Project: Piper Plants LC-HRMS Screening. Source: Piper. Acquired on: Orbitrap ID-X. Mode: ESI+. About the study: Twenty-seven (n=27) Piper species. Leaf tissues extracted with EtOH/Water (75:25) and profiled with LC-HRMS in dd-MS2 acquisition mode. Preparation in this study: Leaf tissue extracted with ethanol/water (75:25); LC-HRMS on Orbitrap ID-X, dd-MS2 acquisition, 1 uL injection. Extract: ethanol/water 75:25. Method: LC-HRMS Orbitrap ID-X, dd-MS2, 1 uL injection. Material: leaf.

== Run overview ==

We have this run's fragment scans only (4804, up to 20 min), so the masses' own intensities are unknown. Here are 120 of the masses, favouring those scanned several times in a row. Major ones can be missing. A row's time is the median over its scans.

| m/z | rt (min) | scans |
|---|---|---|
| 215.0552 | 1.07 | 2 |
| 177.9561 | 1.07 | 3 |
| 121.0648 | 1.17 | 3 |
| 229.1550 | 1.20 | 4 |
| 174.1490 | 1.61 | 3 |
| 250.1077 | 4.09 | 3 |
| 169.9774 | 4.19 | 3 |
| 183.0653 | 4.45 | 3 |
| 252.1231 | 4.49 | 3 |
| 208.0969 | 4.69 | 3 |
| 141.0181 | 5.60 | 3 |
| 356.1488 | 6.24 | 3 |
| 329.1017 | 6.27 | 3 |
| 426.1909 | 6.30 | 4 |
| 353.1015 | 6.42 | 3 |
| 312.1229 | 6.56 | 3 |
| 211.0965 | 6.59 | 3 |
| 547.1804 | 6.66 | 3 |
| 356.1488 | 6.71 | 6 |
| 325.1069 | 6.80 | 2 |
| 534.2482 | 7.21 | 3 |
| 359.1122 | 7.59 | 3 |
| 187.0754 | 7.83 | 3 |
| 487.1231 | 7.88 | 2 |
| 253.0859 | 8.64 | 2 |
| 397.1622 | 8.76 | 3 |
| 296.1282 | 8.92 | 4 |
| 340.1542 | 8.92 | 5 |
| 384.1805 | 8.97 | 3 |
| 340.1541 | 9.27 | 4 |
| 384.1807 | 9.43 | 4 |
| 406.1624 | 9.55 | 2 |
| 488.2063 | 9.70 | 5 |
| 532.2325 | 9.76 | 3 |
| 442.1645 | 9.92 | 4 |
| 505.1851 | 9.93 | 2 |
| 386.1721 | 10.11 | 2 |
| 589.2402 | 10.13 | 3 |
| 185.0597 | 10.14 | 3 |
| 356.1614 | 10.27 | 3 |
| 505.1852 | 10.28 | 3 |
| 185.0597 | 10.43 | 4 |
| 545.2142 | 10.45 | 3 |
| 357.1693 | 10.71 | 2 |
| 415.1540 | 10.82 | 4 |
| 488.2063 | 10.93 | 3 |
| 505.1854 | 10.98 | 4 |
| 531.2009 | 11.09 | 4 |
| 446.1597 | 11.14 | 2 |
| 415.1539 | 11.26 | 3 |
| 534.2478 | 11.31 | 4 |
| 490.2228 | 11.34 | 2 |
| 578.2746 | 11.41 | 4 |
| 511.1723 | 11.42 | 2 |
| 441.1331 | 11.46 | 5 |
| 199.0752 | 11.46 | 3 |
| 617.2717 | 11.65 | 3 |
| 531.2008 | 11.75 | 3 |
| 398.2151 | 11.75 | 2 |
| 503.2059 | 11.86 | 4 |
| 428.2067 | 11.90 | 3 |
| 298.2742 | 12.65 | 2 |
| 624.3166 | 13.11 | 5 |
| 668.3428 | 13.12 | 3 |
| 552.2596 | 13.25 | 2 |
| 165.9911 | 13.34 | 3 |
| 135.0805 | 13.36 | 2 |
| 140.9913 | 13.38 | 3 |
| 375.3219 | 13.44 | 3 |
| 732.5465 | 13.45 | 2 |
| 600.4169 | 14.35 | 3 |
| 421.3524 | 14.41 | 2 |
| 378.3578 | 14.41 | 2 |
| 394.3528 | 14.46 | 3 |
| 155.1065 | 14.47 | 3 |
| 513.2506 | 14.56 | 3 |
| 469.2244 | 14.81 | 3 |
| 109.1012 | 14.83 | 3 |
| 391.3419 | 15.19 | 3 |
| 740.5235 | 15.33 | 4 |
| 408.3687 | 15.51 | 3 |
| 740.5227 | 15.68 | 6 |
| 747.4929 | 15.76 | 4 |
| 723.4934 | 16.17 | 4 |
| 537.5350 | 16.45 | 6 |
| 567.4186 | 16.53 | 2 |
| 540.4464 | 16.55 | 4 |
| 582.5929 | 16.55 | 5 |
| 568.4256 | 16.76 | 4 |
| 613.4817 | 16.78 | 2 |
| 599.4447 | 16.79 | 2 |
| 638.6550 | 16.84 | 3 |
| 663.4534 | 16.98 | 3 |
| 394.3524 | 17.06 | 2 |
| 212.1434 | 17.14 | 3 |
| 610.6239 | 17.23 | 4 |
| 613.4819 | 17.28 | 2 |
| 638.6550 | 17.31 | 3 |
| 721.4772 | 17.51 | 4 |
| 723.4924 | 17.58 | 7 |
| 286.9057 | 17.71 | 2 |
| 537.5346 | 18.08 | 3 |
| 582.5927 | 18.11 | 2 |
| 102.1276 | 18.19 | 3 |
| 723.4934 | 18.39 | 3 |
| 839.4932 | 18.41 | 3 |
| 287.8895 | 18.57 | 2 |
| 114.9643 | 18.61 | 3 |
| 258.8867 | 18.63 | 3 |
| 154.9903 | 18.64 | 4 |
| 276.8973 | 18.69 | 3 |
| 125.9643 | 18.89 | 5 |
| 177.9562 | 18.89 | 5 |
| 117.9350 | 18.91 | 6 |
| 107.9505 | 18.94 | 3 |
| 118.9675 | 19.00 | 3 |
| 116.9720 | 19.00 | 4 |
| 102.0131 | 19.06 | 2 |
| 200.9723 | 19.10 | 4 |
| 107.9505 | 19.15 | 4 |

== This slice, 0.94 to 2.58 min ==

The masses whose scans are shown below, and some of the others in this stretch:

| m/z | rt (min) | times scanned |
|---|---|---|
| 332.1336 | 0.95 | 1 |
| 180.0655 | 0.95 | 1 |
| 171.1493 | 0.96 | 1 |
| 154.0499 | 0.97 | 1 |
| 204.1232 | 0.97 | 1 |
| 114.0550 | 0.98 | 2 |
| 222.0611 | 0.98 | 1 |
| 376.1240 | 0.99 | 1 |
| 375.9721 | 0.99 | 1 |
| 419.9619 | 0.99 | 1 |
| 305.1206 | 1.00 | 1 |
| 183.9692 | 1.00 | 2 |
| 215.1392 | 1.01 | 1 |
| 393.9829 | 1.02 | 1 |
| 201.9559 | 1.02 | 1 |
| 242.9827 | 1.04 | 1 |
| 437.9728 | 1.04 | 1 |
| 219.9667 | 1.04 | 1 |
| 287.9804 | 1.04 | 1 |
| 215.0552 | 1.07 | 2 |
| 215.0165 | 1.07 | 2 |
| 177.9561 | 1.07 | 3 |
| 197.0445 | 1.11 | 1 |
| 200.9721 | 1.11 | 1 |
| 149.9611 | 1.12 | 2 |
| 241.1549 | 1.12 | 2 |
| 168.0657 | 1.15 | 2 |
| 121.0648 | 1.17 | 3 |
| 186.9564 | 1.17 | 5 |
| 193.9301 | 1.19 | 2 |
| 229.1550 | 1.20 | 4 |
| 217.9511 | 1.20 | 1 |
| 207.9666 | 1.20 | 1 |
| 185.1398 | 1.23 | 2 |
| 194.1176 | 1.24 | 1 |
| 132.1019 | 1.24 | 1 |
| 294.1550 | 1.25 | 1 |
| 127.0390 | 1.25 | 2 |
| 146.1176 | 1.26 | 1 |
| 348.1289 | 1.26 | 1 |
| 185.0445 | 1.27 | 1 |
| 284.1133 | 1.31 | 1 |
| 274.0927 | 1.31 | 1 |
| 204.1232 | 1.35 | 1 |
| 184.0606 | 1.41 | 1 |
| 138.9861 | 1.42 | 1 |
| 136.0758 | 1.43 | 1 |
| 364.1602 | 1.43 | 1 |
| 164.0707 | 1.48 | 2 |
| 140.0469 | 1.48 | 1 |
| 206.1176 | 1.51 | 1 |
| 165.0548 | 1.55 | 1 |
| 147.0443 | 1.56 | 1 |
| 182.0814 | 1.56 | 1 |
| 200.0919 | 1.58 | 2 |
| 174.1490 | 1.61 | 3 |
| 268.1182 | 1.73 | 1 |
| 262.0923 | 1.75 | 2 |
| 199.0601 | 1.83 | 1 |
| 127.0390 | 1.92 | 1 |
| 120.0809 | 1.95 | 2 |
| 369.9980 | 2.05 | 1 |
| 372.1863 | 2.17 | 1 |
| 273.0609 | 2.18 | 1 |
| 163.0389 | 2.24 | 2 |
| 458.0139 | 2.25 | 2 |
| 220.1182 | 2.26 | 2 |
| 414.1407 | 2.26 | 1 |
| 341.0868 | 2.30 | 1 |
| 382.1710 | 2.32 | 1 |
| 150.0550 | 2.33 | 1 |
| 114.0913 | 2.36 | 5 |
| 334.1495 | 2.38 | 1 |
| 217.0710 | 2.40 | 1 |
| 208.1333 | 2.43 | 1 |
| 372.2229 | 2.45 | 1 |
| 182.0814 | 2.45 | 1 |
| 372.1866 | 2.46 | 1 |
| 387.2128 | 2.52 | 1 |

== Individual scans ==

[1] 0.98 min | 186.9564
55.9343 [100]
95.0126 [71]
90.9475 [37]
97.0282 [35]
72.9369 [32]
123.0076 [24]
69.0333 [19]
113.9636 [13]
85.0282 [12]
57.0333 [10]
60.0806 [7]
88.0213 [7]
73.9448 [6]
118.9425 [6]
Likely inorganic or metal-containing ion. This scan alone may not settle the call. Confidence 0.78.

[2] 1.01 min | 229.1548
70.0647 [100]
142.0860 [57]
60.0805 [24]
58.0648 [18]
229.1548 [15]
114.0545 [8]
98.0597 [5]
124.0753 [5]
Ion formula C11H21N2O3+; adduct and structure open. Confidence 0.99.
Peak formulas, by exact mass:
229.1548 = C11H21N2O3+ (precursor)
142.0860 = C7H12NO2+ (loss of C4H9NO)
124.0753 = C7H10NO+
114.0545 = C5H8NO2+
98.0597 = C5H8NO+
70.0647 = C4H8N+
60.0805 = C3H10N+
58.0648 = C3H8N+

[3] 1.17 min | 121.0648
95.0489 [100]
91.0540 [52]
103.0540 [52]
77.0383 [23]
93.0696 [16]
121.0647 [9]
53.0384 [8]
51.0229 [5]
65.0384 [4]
Ion formula C8H9O+; adduct and structure open. Confidence 1.00.
Peak formulas, by exact mass:
121.0647 = C8H9O+ (precursor)
103.0540 = C8H7+ (loss of H2O)
95.0489 = C6H7O+ (loss of C2H2)
93.0696 = C7H9+ (loss of CO)
91.0540 = C7H7+ (loss of CH2O)
77.0383 = C6H5+ (loss of C2H4O)
65.0384 = C5H5+ (loss of C3H4O)
53.0384 = C4H5+ (loss of C4H4O)
51.0229 = C4H3+ (loss of C4H6O)

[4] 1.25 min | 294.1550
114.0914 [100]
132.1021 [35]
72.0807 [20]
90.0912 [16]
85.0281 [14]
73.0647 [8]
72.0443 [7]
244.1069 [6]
C12H24NO7+; most likely C12H23NO7 as [M+H]+. No structure assigned. Confidence 0.99. Class: Organooxygen compounds.
Candidates for C12H23NO7 [M+H]+, with the chance of each:
CC(=O)NCCCCOC1OC(CO)C(O)C(O)C1O (in silico), p=0.16
none of these, p=0.84
Peak formulas, by exact mass:
132.1021 = C6H14NO2+
114.0914 = C6H12NO+
90.0912 = C4H12NO+
85.0281 = C4H5O2+
73.0647 = C4H9O+
72.0807 = C4H10N+
72.0443 = C3H6NO+

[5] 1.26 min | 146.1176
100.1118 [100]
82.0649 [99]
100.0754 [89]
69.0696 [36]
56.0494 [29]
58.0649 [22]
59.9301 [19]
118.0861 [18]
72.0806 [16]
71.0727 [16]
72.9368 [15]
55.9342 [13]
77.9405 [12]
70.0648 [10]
Ion formula C7H16NO2+; adduct and structure open. Confidence 1.00.
Peak formulas, by exact mass:
118.0861 = C5H12NO2+ (loss of C2H4)
100.1118 = C6H14N+ (loss of CH2O2)
100.0754 = C5H10NO+ (loss of C2H6O)
82.0649 = C5H8N+
72.0806 = C4H10N+ (loss of C3H6O2)
70.0648 = C4H8N+ (loss of C3H8O2)
69.0696 = C5H9+ (loss of C2H7NO2)
58.0649 = C3H8N+ (loss of C4H8O2)
56.0494 = C3H6N+ (loss of C4H10O2)

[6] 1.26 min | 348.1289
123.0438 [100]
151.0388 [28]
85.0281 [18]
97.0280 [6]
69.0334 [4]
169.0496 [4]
Ion formula C14H22NO9+; adduct and structure open. Confidence 1.00. Class: Organooxygen compounds.
Peak formulas, by exact mass:
169.0496 = C8H9O4+
151.0388 = C8H7O3+
123.0438 = C7H7O2+
97.0280 = C5H5O2+
85.0281 = C4H5O2+
69.0334 = C4H5O+

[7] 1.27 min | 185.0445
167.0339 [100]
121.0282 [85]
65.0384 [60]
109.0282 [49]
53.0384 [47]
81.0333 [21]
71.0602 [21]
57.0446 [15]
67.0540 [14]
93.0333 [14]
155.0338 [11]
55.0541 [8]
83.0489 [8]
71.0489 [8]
C8H9O5+; most likely C8H8O5 as [M+H]+. No structure assigned. Confidence 0.83.
Peak formulas, by exact mass:
167.0339 = C8H7O4+ (loss of H2O)
155.0338 = C7H7O4+ (loss of CH2O)
121.0282 = C7H5O2+ (loss of CH2O2 + H2O)
109.0282 = C6H5O2+ (loss of C2H4O3)
93.0333 = C6H5O+ (loss of C2H4O4)
83.0489 = C5H7O+
81.0333 = C5H5O+
71.0489 = C4H7O+
67.0540 = C5H7+
65.0384 = C5H5+
55.0541 = C4H7+
53.0384 = C4H5+

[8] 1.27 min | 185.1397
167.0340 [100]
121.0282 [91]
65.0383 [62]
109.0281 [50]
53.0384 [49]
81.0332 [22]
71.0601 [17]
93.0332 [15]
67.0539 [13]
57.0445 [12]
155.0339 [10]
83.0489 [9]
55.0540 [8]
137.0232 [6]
Small ions: 71.0601 C3H7N2+, 57.0445 C2H5N2+. No formula scored well. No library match.

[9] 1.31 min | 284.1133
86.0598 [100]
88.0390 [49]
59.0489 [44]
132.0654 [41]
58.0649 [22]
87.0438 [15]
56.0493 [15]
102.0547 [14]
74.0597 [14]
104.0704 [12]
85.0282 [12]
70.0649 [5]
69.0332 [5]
Ranked ion formulas (unconfirmed): C13H18NO6+, score 0.76. Assuming C13H18NO6+: peaks explained: 132.0654 C5H10NO3+, 104.0704 C4H10NO2+, 102.0547 C4H8NO2+, 88.0390 C3H6NO2+, 87.0438 C4H7O2+, 86.0598 C4H8NO+, 85.0282 C4H5O2+, 74.0597 C3H8NO+, 70.0649 C4H8N+, 69.0332 C4H5O+, 59.0489 C3H7O+, 58.0649 C3H8N+, 56.0493 C3H6N+. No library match.

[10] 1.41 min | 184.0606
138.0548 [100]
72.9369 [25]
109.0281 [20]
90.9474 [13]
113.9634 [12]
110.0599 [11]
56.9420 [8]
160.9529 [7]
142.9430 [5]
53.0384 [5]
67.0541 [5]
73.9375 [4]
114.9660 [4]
Ion formula C8H10NO4+; adduct and structure open. Confidence 1.00.
Candidates for C8H9NO4 [M+H]+, with the chance of each:
2-(4-methyl-2,6-dioxo-3H-pyridin-1-yl)acetic acid, CC1=CC(=O)N(CC(=O)O)C(=O)C1, p=0.14
none of these, p=0.86
Peak formulas, by exact mass:
138.0548 = C7H8NO2+ (loss of CH2O2)
110.0599 = C6H8NO+ (loss of C2H2O3)
109.0281 = C6H5O2+ (loss of C2H5NO2)
67.0541 = C5H7+
53.0384 = C4H5+

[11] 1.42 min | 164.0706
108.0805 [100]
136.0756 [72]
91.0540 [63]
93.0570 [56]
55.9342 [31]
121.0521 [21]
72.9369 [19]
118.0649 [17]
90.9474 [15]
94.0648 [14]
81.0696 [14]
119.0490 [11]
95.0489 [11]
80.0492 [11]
Ion formula C9H10NO2+; adduct and structure open. Confidence 0.99.
Peak formulas, by exact mass:
136.0756 = C8H10NO+ (loss of CO)
121.0521 = C7H7NO+•
119.0490 = C8H7O+ (loss of CH3NO)
118.0649 = C8H8N+ (loss of CH2O2)
108.0805 = C7H10N+ (loss of C2O2)
95.0489 = C6H7O+ (loss of C3H3NO)
94.0648 = C6H8N+ (loss of C3H2O2)
93.0570 = C6H7N+•
91.0540 = C7H7+ (loss of C2H3NO2)
81.0696 = C6H9+ (loss of C3HNO2)
80.0492 = C5H6N+ (loss of C4H4O2)

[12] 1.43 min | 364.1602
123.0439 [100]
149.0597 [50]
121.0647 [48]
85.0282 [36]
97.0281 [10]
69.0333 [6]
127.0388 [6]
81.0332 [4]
C15H26NO9+; most likely C15H22O9 as [M+NH4]+. No structure assigned. Confidence 0.98.
Peak formulas, by exact mass:
149.0597 = C9H9O2+
127.0388 = C6H7O3+
123.0439 = C7H7O2+
121.0647 = C8H9O+
97.0281 = C5H5O2+
85.0282 = C4H5O2+
81.0332 = C5H5O+
69.0333 = C4H5O+

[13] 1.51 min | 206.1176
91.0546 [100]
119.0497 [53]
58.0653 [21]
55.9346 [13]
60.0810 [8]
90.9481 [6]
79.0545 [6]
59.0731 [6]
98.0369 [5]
Ion formula C12H16NO2+; adduct and structure open. Confidence 0.98.
Peak formulas, by exact mass:
119.0497 = C8H7O+ (loss of C4H9NO)
91.0546 = C7H7+
79.0545 = C6H7+
60.0810 = C3H10N+
58.0653 = C3H8N+

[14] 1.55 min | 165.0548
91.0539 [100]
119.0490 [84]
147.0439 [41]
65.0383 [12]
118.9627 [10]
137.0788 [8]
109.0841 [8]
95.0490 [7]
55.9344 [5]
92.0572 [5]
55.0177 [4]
Ion formula C9H9O3+; adduct and structure open. Confidence 1.00. Class: Cinnamic acids and derivatives.
Peak formulas, by exact mass:
147.0439 = C9H7O2+ (loss of H2O)
119.0490 = C8H7O+ (loss of CH2O2)
95.0490 = C6H7O+ (loss of C3H2O2)
91.0539 = C7H7+ (loss of C2H2O3)
65.0383 = C5H5+
55.0177 = C3H3O+

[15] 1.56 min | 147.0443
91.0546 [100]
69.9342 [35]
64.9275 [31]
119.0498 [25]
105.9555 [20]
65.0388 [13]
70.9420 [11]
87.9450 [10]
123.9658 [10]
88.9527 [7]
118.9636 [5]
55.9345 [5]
Ion formula C9H7O2+; adduct and structure open. This ion alone may not settle the call. Confidence 0.98.
Peak formulas, by exact mass:
119.0498 = C8H7O+ (loss of CO)
91.0546 = C7H7+ (loss of C2O2)
65.0388 = C5H5+ (loss of C4H2O2)

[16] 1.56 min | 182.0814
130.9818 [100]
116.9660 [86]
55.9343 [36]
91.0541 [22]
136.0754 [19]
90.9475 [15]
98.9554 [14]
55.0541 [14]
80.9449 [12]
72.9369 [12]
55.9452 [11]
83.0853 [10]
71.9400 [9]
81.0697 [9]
C9H12NO3+; most likely C9H11NO3 as [M+H]+. No structure assigned. Some main peaks are unassigned, so the spectrum may be mixed.

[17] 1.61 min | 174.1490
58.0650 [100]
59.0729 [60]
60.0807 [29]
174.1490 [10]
Ion formula C9H20NO2+; adduct and structure open. Confidence 1.00. Class: Carboxylic acids and derivatives.
Peak formulas, by exact mass:
174.1490 = C9H20NO2+ (precursor)
60.0807 = C3H10N+
58.0650 = C3H8N+

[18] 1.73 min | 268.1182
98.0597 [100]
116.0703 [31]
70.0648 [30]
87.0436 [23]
Ion formula probably C13H18NO5+. Confidence 0.54.
Peak formulas, by exact mass:
116.0703 = C5H10NO2+
98.0597 = C5H8NO+
87.0436 = C4H7O2+
70.0648 = C4H8N+

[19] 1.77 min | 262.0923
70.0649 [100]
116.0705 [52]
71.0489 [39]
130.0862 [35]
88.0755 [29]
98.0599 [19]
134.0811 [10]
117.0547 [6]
Ion formula C10H16NO7+; adduct and structure open. Confidence 0.99.
Peak formulas, by exact mass:
134.0811 = C5H12NO3+
130.0862 = C6H12NO2+
117.0547 = C5H9O3+
116.0705 = C5H10NO2+
98.0599 = C5H8NO+
88.0755 = C4H10NO+
71.0489 = C4H7O+
70.0649 = C4H8N+

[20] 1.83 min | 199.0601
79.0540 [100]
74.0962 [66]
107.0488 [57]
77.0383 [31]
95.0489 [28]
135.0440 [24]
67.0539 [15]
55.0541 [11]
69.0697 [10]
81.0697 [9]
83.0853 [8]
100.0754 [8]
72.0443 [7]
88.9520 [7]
C9H11O5+; most likely C9H10O5 as [M+H]+. No structure assigned. Confidence 0.95.
Peak formulas, by exact mass:
135.0440 = C8H7O2+ (loss of CH2O2 + H2O)
107.0488 = C7H7O+ (loss of C2H4O4)
95.0489 = C6H7O+
83.0853 = C6H11+
81.0697 = C6H9+
79.0540 = C6H7+
77.0383 = C6H5+
69.0697 = C5H9+
67.0539 = C5H7+
55.0541 = C4H7+

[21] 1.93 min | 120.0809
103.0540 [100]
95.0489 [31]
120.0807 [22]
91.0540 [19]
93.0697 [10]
Ion formula C8H10N+; adduct and structure open. Confidence 1.00.
Peak formulas, by exact mass:
120.0807 = C8H10N+ (precursor)
103.0540 = C8H7+ (loss of NH3)
93.0697 = C7H9+ (loss of HCN)
91.0540 = C7H7+ (loss of CH3N)

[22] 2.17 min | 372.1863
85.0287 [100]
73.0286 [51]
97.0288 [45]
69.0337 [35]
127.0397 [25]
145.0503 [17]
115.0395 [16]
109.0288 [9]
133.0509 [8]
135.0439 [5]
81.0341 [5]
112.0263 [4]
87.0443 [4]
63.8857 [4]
C14H30NO10+; most likely C14H26O10 as [M+NH4]+. No structure assigned. Confidence 0.95. Class: Organooxygen compounds.
Candidates for C14H26O10 [M+NH4]+, with the chance of each:
CCCOC1OC(COC2OCC(O)C(O)C2O)C(O)C(O)C1O, p=0.24
CC(C)OC1OC(COC2OCC(O)C(O)C2O)C(O)C(O)C1O, p=0.04
none of these, p=0.72
Peak formulas, by exact mass:
135.0439 = C8H7O2+
115.0395 = C5H7O3+
109.0288 = C6H5O2+
97.0288 = C5H5O2+
87.0443 = C4H7O2+
85.0287 = C4H5O2+
81.0341 = C5H5O+
73.0286 = C3H5O2+
69.0337 = C4H5O+

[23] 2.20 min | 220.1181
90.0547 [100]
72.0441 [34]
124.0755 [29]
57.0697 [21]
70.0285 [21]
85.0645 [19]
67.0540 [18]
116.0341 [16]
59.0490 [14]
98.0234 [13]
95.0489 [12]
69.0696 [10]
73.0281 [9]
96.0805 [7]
pantothenic acid, C9H17NO5, [M+H]+, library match (level 2). SMILES CC(C)(CO)C(O)C(=O)NCCC(=O)O Isomers are not excluded.
Peak formulas, by exact mass:
124.0755 = C7H10NO+
116.0341 = C4H6NO3+ (piece *C(=O)NCCC(=O)O)
98.0234 = C4H4NO2+
96.0805 = C6H10N+
95.0489 = C6H7O+
90.0547 = C3H8NO2+
85.0645 = C5H9O+
73.0281 = C3H5O2+
72.0441 = C3H6NO+
70.0285 = C3H4NO+
69.0696 = C5H9+
67.0540 = C5H7+
59.0490 = C3H7O+
57.0697 = C4H9+

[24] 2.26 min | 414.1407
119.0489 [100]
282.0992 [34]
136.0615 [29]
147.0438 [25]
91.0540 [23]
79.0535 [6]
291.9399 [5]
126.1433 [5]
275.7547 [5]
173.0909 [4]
Ion formula probably C19H20N5O6+. Confidence 0.63.
Candidates for C19H19N5O6 [M+H]+, with the chance of each:
Nc1ncnc2c1ncn2C1OC(COC(=O)C=Cc2ccc(O)cc2)C(O)C1O, p=0.46
none of these, p=0.54
Peak formulas, by exact mass:
282.0992 = C16H14N2O3+•
173.0909 = C7H13N2O3+
147.0438 = C9H7O2+
136.0615 = C5H6N5+
119.0489 = C8H7O+
91.0540 = C7H7+
79.0535 = C6H7+

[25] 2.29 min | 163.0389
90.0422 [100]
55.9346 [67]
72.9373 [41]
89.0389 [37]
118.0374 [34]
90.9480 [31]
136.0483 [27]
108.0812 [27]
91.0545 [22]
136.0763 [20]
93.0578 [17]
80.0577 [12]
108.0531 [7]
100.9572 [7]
Ion formula probably C9H7O3+. Some main peaks are unassigned, so the spectrum may be mixed.

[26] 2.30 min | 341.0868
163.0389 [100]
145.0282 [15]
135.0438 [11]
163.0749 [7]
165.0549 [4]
Ion formula C15H17O9+; adduct and structure open. Confidence 0.98.
Peak formulas, by exact mass:
165.0549 = C9H9O3+
163.0749 = C10H11O2+
163.0389 = C9H7O3+
145.0282 = C9H5O2+
135.0438 = C8H7O2+

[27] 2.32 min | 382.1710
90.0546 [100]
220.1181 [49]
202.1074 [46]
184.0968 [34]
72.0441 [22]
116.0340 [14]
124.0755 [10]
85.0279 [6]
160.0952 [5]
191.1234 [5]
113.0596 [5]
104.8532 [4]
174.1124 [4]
Ion formula C15H28NO10+; adduct and structure open. Confidence 1.00. Class: Fatty Acyls.
Peak formulas, by exact mass:
220.1181 = C9H18NO5+
202.1074 = C9H16NO4+
184.0968 = C9H14NO3+
174.1124 = C8H16NO3+
124.0755 = C7H10NO+
116.0340 = C4H6NO3+
113.0596 = C6H9O2+
90.0546 = C3H8NO2+
85.0279 = C4H5O2+
72.0441 = C3H6NO+

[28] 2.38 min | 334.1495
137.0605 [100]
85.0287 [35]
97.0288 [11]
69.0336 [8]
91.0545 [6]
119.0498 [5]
Ion formula C14H24NO8+; adduct and structure open. This scan alone may not settle the call.

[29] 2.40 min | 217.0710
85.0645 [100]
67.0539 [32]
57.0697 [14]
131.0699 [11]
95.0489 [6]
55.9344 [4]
Ion formula probably C9H13O6+. Confidence 0.58.
Peak formulas, by exact mass:
131.0699 = C6H11O3+ (loss of C3H2O3)
95.0489 = C6H7O+
85.0645 = C5H9O+
67.0539 = C5H7+
57.0697 = C4H9+

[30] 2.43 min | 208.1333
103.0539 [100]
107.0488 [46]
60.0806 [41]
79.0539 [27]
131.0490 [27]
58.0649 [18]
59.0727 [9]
Level 2: Phenylalanine betaine | C12H17NO2 | [M+H]+ | C[N+](C)(C)C(Cc1ccccc1)C(=O)[O-].
Peak formulas, by exact mass:
131.0490 = C9H7O+
107.0488 = C7H7O+
103.0539 = C8H7+
79.0539 = C6H7+ (piece *c1ccccc1)
60.0806 = C3H10N+ protonated trimethylamine
58.0649 = C3H8N+

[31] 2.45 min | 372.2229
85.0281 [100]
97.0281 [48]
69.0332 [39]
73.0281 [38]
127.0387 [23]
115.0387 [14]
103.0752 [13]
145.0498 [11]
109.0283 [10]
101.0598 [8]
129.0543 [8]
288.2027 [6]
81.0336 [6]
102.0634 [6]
Ranked ion formulas (unconfirmed): C15H34NO9+, score 0.89. If right, neutral C15H30O9, [M+NH4]+. Assuming C15H34NO9+: assigned ions: 145.0498 C6H9O4+, 129.0543 C6H9O3+, 127.0387 C6H7O3+, 115.0387 C5H7O3+, 109.0283 C6H5O2+, 103.0752 C5H11O2+, 101.0598 C5H9O2+, 97.0281 C5H5O2+, 85.0281 C4H5O2+, 81.0336 C5H5O+, 73.0281 C3H5O2+, 69.0332 C4H5O+. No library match.

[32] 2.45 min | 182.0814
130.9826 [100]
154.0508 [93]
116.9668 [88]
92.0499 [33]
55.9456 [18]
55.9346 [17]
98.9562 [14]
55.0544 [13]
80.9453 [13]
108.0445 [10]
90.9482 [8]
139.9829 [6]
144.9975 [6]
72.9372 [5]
Precursor loses C2H4 to 154.0508. Small ions: 108.0445 C6H6NO+, 55.0544 C4H7+. No formula scored well. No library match.

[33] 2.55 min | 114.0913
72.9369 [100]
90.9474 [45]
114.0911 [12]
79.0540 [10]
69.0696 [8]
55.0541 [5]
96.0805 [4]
Ion formula C6H12NO+; adduct and structure open. Some main peaks are unassigned, so the spectrum may be mixed.

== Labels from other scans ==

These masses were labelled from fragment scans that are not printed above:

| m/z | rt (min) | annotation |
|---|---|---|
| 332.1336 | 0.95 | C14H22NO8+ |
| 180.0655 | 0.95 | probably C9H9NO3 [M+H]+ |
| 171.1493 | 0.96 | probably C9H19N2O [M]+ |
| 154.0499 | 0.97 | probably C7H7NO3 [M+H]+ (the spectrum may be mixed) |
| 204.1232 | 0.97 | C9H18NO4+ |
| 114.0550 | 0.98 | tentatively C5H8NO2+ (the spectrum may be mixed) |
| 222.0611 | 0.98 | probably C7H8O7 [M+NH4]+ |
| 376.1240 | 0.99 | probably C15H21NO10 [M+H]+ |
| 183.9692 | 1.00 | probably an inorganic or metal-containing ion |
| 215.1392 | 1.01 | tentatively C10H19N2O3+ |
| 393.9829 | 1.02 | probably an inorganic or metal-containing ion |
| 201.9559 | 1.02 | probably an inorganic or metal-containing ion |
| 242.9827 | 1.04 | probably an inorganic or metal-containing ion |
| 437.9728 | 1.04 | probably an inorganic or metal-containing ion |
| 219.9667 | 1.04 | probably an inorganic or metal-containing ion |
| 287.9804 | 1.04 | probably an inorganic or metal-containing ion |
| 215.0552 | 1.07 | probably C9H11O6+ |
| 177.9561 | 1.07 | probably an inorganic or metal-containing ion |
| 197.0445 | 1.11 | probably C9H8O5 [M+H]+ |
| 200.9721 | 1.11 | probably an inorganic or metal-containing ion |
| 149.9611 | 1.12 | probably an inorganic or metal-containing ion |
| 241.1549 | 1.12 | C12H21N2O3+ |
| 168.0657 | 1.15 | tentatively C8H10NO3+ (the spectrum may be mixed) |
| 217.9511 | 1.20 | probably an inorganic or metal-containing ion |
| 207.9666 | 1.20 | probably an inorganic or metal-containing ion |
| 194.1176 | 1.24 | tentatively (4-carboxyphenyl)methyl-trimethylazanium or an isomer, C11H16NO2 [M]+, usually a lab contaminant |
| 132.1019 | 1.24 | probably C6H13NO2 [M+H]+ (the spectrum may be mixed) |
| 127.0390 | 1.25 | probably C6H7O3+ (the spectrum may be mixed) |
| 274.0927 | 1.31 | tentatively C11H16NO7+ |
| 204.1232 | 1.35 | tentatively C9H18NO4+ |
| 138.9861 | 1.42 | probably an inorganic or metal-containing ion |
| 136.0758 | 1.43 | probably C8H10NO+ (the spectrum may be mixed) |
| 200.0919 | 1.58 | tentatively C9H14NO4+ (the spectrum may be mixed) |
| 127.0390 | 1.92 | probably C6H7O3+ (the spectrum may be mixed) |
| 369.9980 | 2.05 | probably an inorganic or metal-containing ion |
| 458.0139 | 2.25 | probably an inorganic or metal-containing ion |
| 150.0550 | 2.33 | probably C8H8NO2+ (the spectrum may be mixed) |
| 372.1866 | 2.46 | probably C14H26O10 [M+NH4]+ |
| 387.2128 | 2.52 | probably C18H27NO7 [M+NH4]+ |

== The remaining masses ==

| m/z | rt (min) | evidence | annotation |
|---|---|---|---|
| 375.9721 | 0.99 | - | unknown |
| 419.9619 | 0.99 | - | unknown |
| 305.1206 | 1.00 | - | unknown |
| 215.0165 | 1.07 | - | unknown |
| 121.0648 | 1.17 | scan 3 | C8H9O+ |
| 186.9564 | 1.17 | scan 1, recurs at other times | probably an inorganic or metal-containing ion (perhaps background, or a peak's tail) |
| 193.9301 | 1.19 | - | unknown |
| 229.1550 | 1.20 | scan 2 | C11H21N2O3+ |
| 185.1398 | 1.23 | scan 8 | unknown |
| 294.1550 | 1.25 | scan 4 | probably C12H23NO7 [M+H]+ |
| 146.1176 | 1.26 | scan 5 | C7H16NO2+ |
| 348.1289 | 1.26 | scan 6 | C14H22NO9+ |
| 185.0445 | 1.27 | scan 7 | probably C8H8O5 [M+H]+ |
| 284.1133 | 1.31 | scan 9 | unknown |
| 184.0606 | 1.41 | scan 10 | C8H10NO4+ |
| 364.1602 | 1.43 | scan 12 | probably C15H22O9 [M+NH4]+ |
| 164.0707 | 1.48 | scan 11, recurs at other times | C9H10NO2+ (perhaps background, or a peak's tail) |
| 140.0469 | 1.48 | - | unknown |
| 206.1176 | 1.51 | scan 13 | C12H16NO2+ |
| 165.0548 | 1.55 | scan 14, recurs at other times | C9H9O3+ (perhaps background, or a peak's tail) |
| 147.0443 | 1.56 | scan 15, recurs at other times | probably C9H7O2+ (perhaps background, or a peak's tail) |
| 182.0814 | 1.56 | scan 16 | probably C9H11NO3 [M+H]+ (the spectrum may be mixed) |
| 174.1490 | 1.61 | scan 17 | C9H20NO2+ |
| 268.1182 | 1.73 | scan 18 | tentatively C13H18NO5+ |
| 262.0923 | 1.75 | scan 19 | C10H16NO7+ |
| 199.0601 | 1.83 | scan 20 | probably C9H10O5 [M+H]+ |
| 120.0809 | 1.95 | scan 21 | C8H10N+ |
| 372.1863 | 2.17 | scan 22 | probably C14H26O10 [M+NH4]+ |
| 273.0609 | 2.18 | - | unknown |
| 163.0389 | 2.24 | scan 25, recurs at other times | tentatively C9H7O3+ (the spectrum may be mixed) (perhaps background, or a peak's tail) |
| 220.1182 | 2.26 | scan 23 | putatively pantothenic acid, C9H17NO5 [M+H]+ |
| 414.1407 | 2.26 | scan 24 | tentatively C19H20N5O6+ |
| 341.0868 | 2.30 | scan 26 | C15H17O9+ |
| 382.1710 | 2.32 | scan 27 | C15H28NO10+ |
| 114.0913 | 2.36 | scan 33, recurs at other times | probably C6H12NO+ (the spectrum may be mixed) (perhaps background, or a peak's tail) |
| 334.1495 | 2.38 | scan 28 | probably C14H24NO8+ |
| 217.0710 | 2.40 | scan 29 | tentatively C9H13O6+ |
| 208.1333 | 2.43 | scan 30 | putatively Phenylalanine betaine, C12H17NO2 [M+H]+ |
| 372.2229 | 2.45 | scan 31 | unknown |
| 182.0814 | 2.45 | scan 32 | unknown |